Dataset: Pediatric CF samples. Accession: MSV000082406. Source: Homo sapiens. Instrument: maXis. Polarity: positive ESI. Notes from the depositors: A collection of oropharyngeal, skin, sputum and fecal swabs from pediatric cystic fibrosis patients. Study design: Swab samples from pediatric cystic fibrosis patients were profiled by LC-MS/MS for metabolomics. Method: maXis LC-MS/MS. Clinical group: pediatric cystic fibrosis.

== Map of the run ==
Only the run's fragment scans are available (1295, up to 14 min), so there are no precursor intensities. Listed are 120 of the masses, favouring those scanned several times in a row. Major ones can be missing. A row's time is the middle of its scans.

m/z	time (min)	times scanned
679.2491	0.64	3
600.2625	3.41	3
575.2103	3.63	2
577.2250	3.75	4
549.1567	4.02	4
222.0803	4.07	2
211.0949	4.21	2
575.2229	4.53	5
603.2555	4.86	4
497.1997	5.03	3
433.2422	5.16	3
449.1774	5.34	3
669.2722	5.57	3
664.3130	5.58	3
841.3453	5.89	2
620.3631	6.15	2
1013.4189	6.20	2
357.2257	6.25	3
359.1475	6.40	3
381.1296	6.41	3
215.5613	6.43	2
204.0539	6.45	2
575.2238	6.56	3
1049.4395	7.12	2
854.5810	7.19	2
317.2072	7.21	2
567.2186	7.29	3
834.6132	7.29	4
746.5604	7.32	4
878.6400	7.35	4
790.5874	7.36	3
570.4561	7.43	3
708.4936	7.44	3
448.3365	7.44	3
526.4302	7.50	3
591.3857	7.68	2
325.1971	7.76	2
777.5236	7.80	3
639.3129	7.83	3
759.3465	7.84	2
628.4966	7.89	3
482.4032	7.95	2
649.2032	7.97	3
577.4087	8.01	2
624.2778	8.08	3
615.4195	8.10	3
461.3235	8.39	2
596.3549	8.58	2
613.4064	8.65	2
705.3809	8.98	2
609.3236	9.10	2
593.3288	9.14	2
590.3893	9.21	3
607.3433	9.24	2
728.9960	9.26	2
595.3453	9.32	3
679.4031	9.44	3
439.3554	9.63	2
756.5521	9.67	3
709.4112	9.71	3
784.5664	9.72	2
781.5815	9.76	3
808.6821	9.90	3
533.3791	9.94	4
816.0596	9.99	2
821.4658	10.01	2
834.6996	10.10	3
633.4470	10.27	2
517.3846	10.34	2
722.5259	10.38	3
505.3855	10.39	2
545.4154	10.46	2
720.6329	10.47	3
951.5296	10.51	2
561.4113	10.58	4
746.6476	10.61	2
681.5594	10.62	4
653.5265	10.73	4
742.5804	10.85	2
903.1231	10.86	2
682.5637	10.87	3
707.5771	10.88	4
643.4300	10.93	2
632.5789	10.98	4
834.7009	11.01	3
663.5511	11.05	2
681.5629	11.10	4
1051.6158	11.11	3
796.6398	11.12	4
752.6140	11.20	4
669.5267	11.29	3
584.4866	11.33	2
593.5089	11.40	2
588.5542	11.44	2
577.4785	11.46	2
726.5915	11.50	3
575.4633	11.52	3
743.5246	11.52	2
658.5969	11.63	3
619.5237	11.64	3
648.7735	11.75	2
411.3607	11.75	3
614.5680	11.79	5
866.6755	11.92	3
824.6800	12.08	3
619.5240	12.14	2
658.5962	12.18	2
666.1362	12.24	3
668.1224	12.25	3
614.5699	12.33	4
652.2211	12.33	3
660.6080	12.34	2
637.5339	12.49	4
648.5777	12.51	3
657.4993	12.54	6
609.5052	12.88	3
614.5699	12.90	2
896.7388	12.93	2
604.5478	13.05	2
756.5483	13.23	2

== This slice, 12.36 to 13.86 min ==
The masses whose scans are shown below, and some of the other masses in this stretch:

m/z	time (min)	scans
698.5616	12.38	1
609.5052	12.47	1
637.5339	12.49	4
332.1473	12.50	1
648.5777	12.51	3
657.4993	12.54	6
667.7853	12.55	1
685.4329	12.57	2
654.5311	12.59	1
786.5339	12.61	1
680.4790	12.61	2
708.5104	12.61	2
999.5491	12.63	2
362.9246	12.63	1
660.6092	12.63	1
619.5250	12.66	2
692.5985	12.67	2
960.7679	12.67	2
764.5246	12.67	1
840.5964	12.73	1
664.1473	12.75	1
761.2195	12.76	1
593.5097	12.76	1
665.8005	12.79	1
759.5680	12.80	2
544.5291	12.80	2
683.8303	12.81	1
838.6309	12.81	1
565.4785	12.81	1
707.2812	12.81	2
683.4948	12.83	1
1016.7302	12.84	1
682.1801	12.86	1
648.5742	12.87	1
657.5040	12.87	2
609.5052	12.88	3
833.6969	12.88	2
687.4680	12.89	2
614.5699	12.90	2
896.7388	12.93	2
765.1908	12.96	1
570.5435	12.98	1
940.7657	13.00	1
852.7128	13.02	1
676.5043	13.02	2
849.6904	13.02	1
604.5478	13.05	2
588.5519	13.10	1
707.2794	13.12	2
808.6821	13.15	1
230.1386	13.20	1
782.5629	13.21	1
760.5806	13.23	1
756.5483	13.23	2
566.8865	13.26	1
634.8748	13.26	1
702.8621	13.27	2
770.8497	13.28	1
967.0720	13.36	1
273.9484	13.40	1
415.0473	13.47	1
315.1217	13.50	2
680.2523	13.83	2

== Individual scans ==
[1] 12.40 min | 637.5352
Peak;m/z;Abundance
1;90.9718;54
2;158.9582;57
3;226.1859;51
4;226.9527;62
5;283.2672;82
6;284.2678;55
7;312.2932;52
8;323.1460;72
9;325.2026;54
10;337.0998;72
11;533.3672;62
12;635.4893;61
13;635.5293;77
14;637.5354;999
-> Tentative composition C39H73O6+. This scan alone may not settle the call.

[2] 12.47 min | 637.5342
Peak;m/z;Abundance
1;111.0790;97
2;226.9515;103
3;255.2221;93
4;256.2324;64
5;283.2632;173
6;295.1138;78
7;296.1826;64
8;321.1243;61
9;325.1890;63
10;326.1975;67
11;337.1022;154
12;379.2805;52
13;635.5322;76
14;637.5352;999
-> Tentative composition C39H73O6+. This scan alone may not settle the call.

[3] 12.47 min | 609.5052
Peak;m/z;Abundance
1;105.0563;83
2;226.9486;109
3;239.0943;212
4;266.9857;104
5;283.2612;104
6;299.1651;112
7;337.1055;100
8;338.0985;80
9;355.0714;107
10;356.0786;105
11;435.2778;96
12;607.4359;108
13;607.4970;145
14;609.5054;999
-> Tentative composition C37H69O6+. This scan alone may not settle the call.

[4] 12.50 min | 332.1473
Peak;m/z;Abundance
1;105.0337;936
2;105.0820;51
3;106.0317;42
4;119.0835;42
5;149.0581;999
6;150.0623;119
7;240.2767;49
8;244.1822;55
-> Ion formula C18H22NO5+; adduct and structure open. This scan alone may not settle the call. Much of the strong signal is not assigned to this ion.

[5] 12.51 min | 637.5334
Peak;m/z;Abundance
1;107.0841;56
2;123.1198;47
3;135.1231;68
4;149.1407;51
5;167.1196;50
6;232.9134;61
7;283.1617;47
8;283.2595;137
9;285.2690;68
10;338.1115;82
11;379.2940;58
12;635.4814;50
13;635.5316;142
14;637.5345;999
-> Tentative composition C37H74NaO6+. This ion alone may not settle the call.

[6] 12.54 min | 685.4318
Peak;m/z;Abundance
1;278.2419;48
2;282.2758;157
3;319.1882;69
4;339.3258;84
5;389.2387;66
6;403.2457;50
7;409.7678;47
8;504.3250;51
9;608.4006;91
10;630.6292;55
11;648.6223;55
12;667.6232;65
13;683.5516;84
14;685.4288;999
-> Unassigned.

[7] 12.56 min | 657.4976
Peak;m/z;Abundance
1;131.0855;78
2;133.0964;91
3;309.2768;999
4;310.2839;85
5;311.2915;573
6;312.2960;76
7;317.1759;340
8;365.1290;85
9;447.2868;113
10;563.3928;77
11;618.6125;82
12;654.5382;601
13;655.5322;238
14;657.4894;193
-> By mass alone: 133.0964 C5H13N2O2+, 131.0855 C10H11+.

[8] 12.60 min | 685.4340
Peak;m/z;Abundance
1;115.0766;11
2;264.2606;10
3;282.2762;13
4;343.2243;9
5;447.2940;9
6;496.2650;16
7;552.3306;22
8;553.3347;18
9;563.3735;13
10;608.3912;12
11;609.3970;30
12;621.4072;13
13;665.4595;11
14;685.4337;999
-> Tentative composition C42H63NaO4P+. This ion alone may not settle the call.

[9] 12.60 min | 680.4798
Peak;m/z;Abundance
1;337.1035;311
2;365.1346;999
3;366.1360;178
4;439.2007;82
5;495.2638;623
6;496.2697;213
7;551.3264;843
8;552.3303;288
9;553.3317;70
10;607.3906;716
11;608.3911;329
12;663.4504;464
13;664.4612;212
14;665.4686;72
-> Tentative composition C42H67NO4P+. (p = 0.84). Likely class: Organic phosphoric acids and derivatives. This scan alone may not settle the call.
Peak assignments: 439.2007 C26H32O4P+; 495.2638 C30H40O4P+; 551.3264 C34H48O4P+; 607.3906 C38H56O4P+ loss of C4H11N; 663.4504 C42H64O4P+ loss of NH3; 664.4612 C42H65O4P+•

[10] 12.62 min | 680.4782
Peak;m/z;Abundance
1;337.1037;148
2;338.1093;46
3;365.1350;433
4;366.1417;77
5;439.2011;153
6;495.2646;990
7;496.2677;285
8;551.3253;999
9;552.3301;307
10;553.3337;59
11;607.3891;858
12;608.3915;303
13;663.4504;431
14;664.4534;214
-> [M+NH4]+ of C42H63O4P, probably Tris(2,4-di-tert-butylphenyl)phosphate, CC(C)(C)c1ccc(OP(=O)(Oc2ccc(C(C)(C)C)cc2C(C)(C)C)Oc2ccc(C(C)(C)C)cc2C(C)(C)C)c(C(C)(C)C)c1. (p = 0.79). Likely class: Organic phosphoric acids and derivatives.
Ranked candidates for C42H63O4P [M+NH4]+: Tris(2,4-di-tert-butylphenyl)phosphate, CC(C)(C)c1ccc(OP(=O)(Oc2ccc(C(C)(C)C)cc2C(C)(C)C)Oc2ccc(C(C)(C)C)cc2C(C)(C)C)c(C(C)(C)C)c1: 0.79; other: 0.21
Peak assignments: 439.2011 C26H32O4P+; 495.2646 C30H40O4P+; 551.3253 C34H48O4P+; 607.3891 C38H56O4P+ loss of C4H11N; 663.4504 C42H64O4P+ loss of NH3

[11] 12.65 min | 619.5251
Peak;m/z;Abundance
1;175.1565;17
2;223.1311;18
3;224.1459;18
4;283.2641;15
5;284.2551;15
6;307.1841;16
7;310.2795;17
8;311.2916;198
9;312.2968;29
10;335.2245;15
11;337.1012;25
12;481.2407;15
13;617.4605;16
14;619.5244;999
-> Tentative composition C39H71O5+. This scan alone may not settle the call.

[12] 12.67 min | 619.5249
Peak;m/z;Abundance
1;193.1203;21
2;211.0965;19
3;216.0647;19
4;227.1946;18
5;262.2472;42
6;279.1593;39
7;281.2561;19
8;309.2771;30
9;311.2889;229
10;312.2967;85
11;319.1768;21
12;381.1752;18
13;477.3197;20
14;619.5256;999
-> Tentative composition C39H71O5+. This scan alone may not settle the call.

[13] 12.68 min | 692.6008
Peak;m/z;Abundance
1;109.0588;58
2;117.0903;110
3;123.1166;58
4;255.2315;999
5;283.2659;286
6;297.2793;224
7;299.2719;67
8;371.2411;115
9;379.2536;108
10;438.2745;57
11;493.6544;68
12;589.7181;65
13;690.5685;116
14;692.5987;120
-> Formula candidates: C39H82NO8+ 0.65. Assuming C39H82NO8+: assigned ions: 371.2411 C20H35O6+, 299.2719 C22H35+, 297.2793 C19H37O2+, 255.2315 C16H31O2+, 123.1166 C9H15+, 117.0903 C6H13O2+.

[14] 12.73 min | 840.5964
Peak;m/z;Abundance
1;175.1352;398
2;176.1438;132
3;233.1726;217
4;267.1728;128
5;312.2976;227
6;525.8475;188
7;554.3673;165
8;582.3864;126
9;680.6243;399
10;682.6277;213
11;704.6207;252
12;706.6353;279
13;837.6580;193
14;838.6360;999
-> No annotation.

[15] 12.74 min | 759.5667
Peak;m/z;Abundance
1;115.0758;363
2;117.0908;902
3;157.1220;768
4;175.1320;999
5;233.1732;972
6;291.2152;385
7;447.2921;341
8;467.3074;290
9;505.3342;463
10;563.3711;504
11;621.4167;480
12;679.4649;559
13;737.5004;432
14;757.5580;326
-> By mass alone: 157.1220 C9H17O2+, 117.0908 C6H13O2+, 115.0758 C6H11O2+.

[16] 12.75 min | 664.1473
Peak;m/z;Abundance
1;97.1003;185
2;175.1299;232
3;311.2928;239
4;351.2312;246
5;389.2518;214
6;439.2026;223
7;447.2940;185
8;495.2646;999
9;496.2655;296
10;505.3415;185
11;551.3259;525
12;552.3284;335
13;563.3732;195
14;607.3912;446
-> By mass alone: 97.1003 C7H13+.

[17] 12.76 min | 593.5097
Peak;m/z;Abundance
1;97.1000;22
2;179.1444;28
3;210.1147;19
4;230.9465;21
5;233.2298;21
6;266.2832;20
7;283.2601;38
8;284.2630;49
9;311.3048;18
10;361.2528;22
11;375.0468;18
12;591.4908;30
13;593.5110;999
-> Tentative composition C35H70NaO5+. This ion alone may not settle the call.

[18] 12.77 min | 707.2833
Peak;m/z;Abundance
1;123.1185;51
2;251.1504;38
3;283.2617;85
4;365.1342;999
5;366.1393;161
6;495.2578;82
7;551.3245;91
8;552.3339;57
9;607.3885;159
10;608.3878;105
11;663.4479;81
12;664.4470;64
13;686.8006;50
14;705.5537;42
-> Tentative composition C40H44NaO10+. This scan alone may not settle the call. (p = 0.78).
Peak assignments: 365.1342 C20H22NaO5+

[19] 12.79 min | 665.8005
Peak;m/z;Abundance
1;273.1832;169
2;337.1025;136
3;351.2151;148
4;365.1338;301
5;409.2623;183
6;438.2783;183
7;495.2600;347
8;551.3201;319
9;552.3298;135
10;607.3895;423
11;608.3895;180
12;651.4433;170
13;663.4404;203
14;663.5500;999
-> No confident match or formula.

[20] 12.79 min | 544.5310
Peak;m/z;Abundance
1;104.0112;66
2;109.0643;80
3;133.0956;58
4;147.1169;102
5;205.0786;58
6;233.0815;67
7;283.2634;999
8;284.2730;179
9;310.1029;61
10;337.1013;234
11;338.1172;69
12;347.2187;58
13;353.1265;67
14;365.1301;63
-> Tentative composition C33H70NO4+. This scan alone may not settle the call. (p = 0.71).
Peak assignments: 109.0643 C7H9O+; 147.1169 C11H15+; 283.2634 C18H35O2+

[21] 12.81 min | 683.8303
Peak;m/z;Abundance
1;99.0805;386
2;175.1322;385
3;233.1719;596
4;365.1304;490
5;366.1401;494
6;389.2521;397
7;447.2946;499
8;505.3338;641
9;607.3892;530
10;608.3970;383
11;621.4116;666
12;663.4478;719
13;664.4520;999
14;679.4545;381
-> By mass alone: 99.0805 C6H11O+.

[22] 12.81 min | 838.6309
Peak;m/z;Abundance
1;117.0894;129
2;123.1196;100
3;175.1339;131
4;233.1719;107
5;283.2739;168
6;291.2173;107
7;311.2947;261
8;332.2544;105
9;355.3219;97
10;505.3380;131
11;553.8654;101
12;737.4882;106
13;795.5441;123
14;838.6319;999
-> Tentative composition C46H89NNaO10+. This ion alone may not settle the call.

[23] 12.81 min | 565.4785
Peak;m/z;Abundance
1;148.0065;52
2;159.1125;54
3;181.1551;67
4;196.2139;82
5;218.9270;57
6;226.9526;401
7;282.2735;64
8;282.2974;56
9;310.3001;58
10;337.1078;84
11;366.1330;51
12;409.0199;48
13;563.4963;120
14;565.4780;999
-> Tentative composition C33H66NaO5+. This ion alone may not settle the call.

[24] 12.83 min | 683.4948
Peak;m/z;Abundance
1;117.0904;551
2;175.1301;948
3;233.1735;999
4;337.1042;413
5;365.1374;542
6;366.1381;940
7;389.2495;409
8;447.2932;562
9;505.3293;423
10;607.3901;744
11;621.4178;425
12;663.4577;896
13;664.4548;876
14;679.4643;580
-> Not annotated.

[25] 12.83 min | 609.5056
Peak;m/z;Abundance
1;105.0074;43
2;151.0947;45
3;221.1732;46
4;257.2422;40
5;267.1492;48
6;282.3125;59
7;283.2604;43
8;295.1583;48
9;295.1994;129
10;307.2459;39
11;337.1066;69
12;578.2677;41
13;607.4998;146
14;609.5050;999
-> Tentative composition C37H69O6+. This scan alone may not settle the call.

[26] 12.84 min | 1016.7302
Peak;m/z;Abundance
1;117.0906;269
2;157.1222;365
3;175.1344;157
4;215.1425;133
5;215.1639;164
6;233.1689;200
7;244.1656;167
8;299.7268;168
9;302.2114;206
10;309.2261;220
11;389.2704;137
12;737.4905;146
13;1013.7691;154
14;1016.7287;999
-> By mass alone: 157.1222 C9H17O2+, 117.0906 C6H13O2+.

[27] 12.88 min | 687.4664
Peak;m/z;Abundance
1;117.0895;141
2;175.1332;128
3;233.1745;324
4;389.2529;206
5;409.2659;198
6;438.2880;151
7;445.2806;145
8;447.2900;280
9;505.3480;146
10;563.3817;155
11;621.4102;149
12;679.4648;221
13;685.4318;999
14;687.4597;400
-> No annotation.

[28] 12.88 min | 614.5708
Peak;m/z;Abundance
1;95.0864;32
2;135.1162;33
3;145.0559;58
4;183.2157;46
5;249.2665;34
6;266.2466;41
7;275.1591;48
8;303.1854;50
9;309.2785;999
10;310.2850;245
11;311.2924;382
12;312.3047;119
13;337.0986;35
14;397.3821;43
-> Ion C37H76NO5+, likely [M+NH4]+ of C37H72O5; structure open. (p = 0.80).
Peak assignments: 266.2466 C17H32NO+; 309.2785 C20H37O2+; 311.2924 C20H39O2+

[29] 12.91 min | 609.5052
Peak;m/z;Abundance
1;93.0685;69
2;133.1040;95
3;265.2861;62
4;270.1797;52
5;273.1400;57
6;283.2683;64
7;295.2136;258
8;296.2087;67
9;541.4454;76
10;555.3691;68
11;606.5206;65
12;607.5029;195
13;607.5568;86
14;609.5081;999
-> Tentative composition C37H69O6+. This scan alone may not settle the call.

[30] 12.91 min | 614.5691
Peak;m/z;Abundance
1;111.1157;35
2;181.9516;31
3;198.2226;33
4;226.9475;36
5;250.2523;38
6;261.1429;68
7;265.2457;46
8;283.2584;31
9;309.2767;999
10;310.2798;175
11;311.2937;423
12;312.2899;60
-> Ion C37H76NO5+, likely [M+NH4]+ of C37H72O5; structure open. (p = 0.80).
Peak assignments: 309.2767 C20H37O2+; 311.2937 C20H39O2+; 312.2899 C19H38NO2+

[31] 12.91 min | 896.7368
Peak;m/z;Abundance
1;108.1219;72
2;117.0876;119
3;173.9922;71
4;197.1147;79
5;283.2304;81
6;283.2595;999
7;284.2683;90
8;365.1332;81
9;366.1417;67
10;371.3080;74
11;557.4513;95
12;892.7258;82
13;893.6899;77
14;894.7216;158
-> No confident match or formula.

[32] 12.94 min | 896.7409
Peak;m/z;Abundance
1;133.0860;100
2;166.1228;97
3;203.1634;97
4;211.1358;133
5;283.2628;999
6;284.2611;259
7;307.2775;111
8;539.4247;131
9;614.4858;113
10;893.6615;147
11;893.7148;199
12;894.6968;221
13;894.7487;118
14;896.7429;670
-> By mass alone: 166.1228 C10H16NO+, 133.0860 C6H13O3+.

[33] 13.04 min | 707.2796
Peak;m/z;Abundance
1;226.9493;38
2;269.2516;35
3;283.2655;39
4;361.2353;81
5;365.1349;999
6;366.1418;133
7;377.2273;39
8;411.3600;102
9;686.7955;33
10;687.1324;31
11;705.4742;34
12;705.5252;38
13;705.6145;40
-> Tentative composition C40H44NaO10+. (p = 0.57).
Peak assignments: 365.1349 C20H22NaO5+; 366.1418 C20H23NaO5+•

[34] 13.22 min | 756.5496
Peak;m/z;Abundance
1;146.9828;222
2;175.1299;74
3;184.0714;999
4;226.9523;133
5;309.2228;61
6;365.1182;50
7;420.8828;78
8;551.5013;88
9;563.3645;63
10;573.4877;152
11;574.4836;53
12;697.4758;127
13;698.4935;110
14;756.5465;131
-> Tentative composition C42H79NO8P+. This scan alone may not settle the call.

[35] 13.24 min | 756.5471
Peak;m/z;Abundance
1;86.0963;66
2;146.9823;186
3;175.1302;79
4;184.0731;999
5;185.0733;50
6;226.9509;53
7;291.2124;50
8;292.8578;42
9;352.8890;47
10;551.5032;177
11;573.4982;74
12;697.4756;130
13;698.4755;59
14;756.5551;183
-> Tentative composition C42H79NO8P+. This scan alone may not settle the call. (p = 0.64).
Peak assignments: 86.0963 C5H12N+; 184.0731 C5H15NO4P+; 551.5032 C35H67O4+; 573.4982 C34H70O4P+; 697.4756 C39H70O8P+ loss of C3H9N; 698.4755 C38H69NO8P+ loss of C4H10; 756.5551 precursor

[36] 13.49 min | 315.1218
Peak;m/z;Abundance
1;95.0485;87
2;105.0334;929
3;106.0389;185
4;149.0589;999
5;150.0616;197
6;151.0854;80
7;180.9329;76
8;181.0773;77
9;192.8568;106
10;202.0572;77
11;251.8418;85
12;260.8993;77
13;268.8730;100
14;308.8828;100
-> Tentatively Diethylene glycol dibenzoate, O=C(OCCOCCOC(=O)c1ccccc1)c1ccccc1 (C18H18O5, [M+H]+). (p = 0.54).
Ranked candidates for C18H18O5 [M+H]+: Diethylene glycol dibenzoate, O=C(OCCOCCOC(=O)c1ccccc1)c1ccccc1: 0.54; 2-[2-(2-benzoyloxyethoxy)ethyl]benzoic acid, O=C(OCCOCCc1ccccc1C(=O)O)c1ccccc1: 0.08; other: 0.38
Peak assignments: 95.0485 C6H7O+; 105.0334 C7H5O+; 149.0589 C9H9O2+

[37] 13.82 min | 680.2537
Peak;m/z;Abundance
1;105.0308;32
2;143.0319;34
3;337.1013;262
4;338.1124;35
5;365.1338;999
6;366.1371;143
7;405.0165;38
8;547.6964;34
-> Formula candidates: C30H43NNaO15+ 0.10.

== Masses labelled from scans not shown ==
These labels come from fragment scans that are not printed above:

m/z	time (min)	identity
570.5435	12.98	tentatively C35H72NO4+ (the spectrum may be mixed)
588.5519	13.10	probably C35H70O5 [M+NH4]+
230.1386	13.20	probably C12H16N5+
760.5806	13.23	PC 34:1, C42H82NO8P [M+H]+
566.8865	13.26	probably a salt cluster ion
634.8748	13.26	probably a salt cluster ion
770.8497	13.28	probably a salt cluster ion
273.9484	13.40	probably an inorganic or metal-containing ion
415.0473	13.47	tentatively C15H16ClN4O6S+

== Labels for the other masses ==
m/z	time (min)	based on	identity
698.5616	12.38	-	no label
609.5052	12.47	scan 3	tentatively C37H69O6+
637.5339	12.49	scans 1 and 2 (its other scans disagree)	tentatively C39H73O6+
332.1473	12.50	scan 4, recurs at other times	probably C18H22NO5+ (the spectrum may be mixed) (perhaps background, or a peak's tail)
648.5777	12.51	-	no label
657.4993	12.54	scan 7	no label
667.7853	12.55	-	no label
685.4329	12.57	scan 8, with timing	probably [M+Na]+ of the molecule that gives 680.4790 (likely Tris(2,4-di-tert-butylphenyl)phosphate), usually a lab contaminant
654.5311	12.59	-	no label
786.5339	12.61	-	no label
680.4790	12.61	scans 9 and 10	likely Tris(2,4-di-tert-butylphenyl)phosphate, C42H63O4P [M+NH4]+, usually a lab contaminant
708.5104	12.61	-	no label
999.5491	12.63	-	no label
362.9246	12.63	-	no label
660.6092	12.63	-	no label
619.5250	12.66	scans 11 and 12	tentatively C39H71O5+
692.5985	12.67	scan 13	no label
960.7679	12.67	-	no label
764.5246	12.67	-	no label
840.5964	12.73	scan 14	no label
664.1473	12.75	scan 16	no label
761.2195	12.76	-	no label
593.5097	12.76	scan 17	tentatively C35H70NaO5+
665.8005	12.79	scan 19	no label
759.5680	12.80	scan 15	no label
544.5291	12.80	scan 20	tentatively C33H70NO4+
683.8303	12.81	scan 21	no label
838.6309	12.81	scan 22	tentatively C46H89NNaO10+
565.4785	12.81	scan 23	tentatively C33H66NaO5+
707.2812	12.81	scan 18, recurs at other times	tentatively C40H44NaO10+ (perhaps background, or a peak's tail)
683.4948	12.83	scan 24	no label
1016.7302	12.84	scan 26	no label
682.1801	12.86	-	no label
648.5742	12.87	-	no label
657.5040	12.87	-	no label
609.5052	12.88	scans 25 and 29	tentatively C37H69O6+
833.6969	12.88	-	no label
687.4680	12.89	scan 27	no label
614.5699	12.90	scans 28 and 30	probably C37H72O5 [M+NH4]+
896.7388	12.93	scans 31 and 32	no label
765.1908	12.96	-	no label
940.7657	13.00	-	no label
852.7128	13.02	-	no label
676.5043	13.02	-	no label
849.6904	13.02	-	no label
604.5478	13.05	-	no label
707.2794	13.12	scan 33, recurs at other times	tentatively C40H44NaO10+ (perhaps background, or a peak's tail)
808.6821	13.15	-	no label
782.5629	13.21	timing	probably [M+Na]+ of the molecule that gives 760.5806 (PC 34:1)
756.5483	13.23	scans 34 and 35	tentatively C42H79NO8P+
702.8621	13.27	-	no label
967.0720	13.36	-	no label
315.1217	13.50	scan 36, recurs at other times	tentatively Diethylene glycol dibenzoate, C18H18O5 [M+H]+, usually a lab contaminant (perhaps background, or a peak's tail)
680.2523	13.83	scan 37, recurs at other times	no label (perhaps background, or a peak's tail)

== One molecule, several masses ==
- At 12.61 min, 2 masses probably come from one molecule, likely Tris(2,4-di-tert-butylphenyl)phosphate (C42H63O4P), usually a lab contaminant: 680.4790 [M+NH4]+ and 685.4329 [M+Na]+.
- At 13.23 min, 2 masses probably come from one molecule, PC 34:1 (C42H82NO8P): 760.5806 [M+H]+ and 782.5629 [M+Na]+.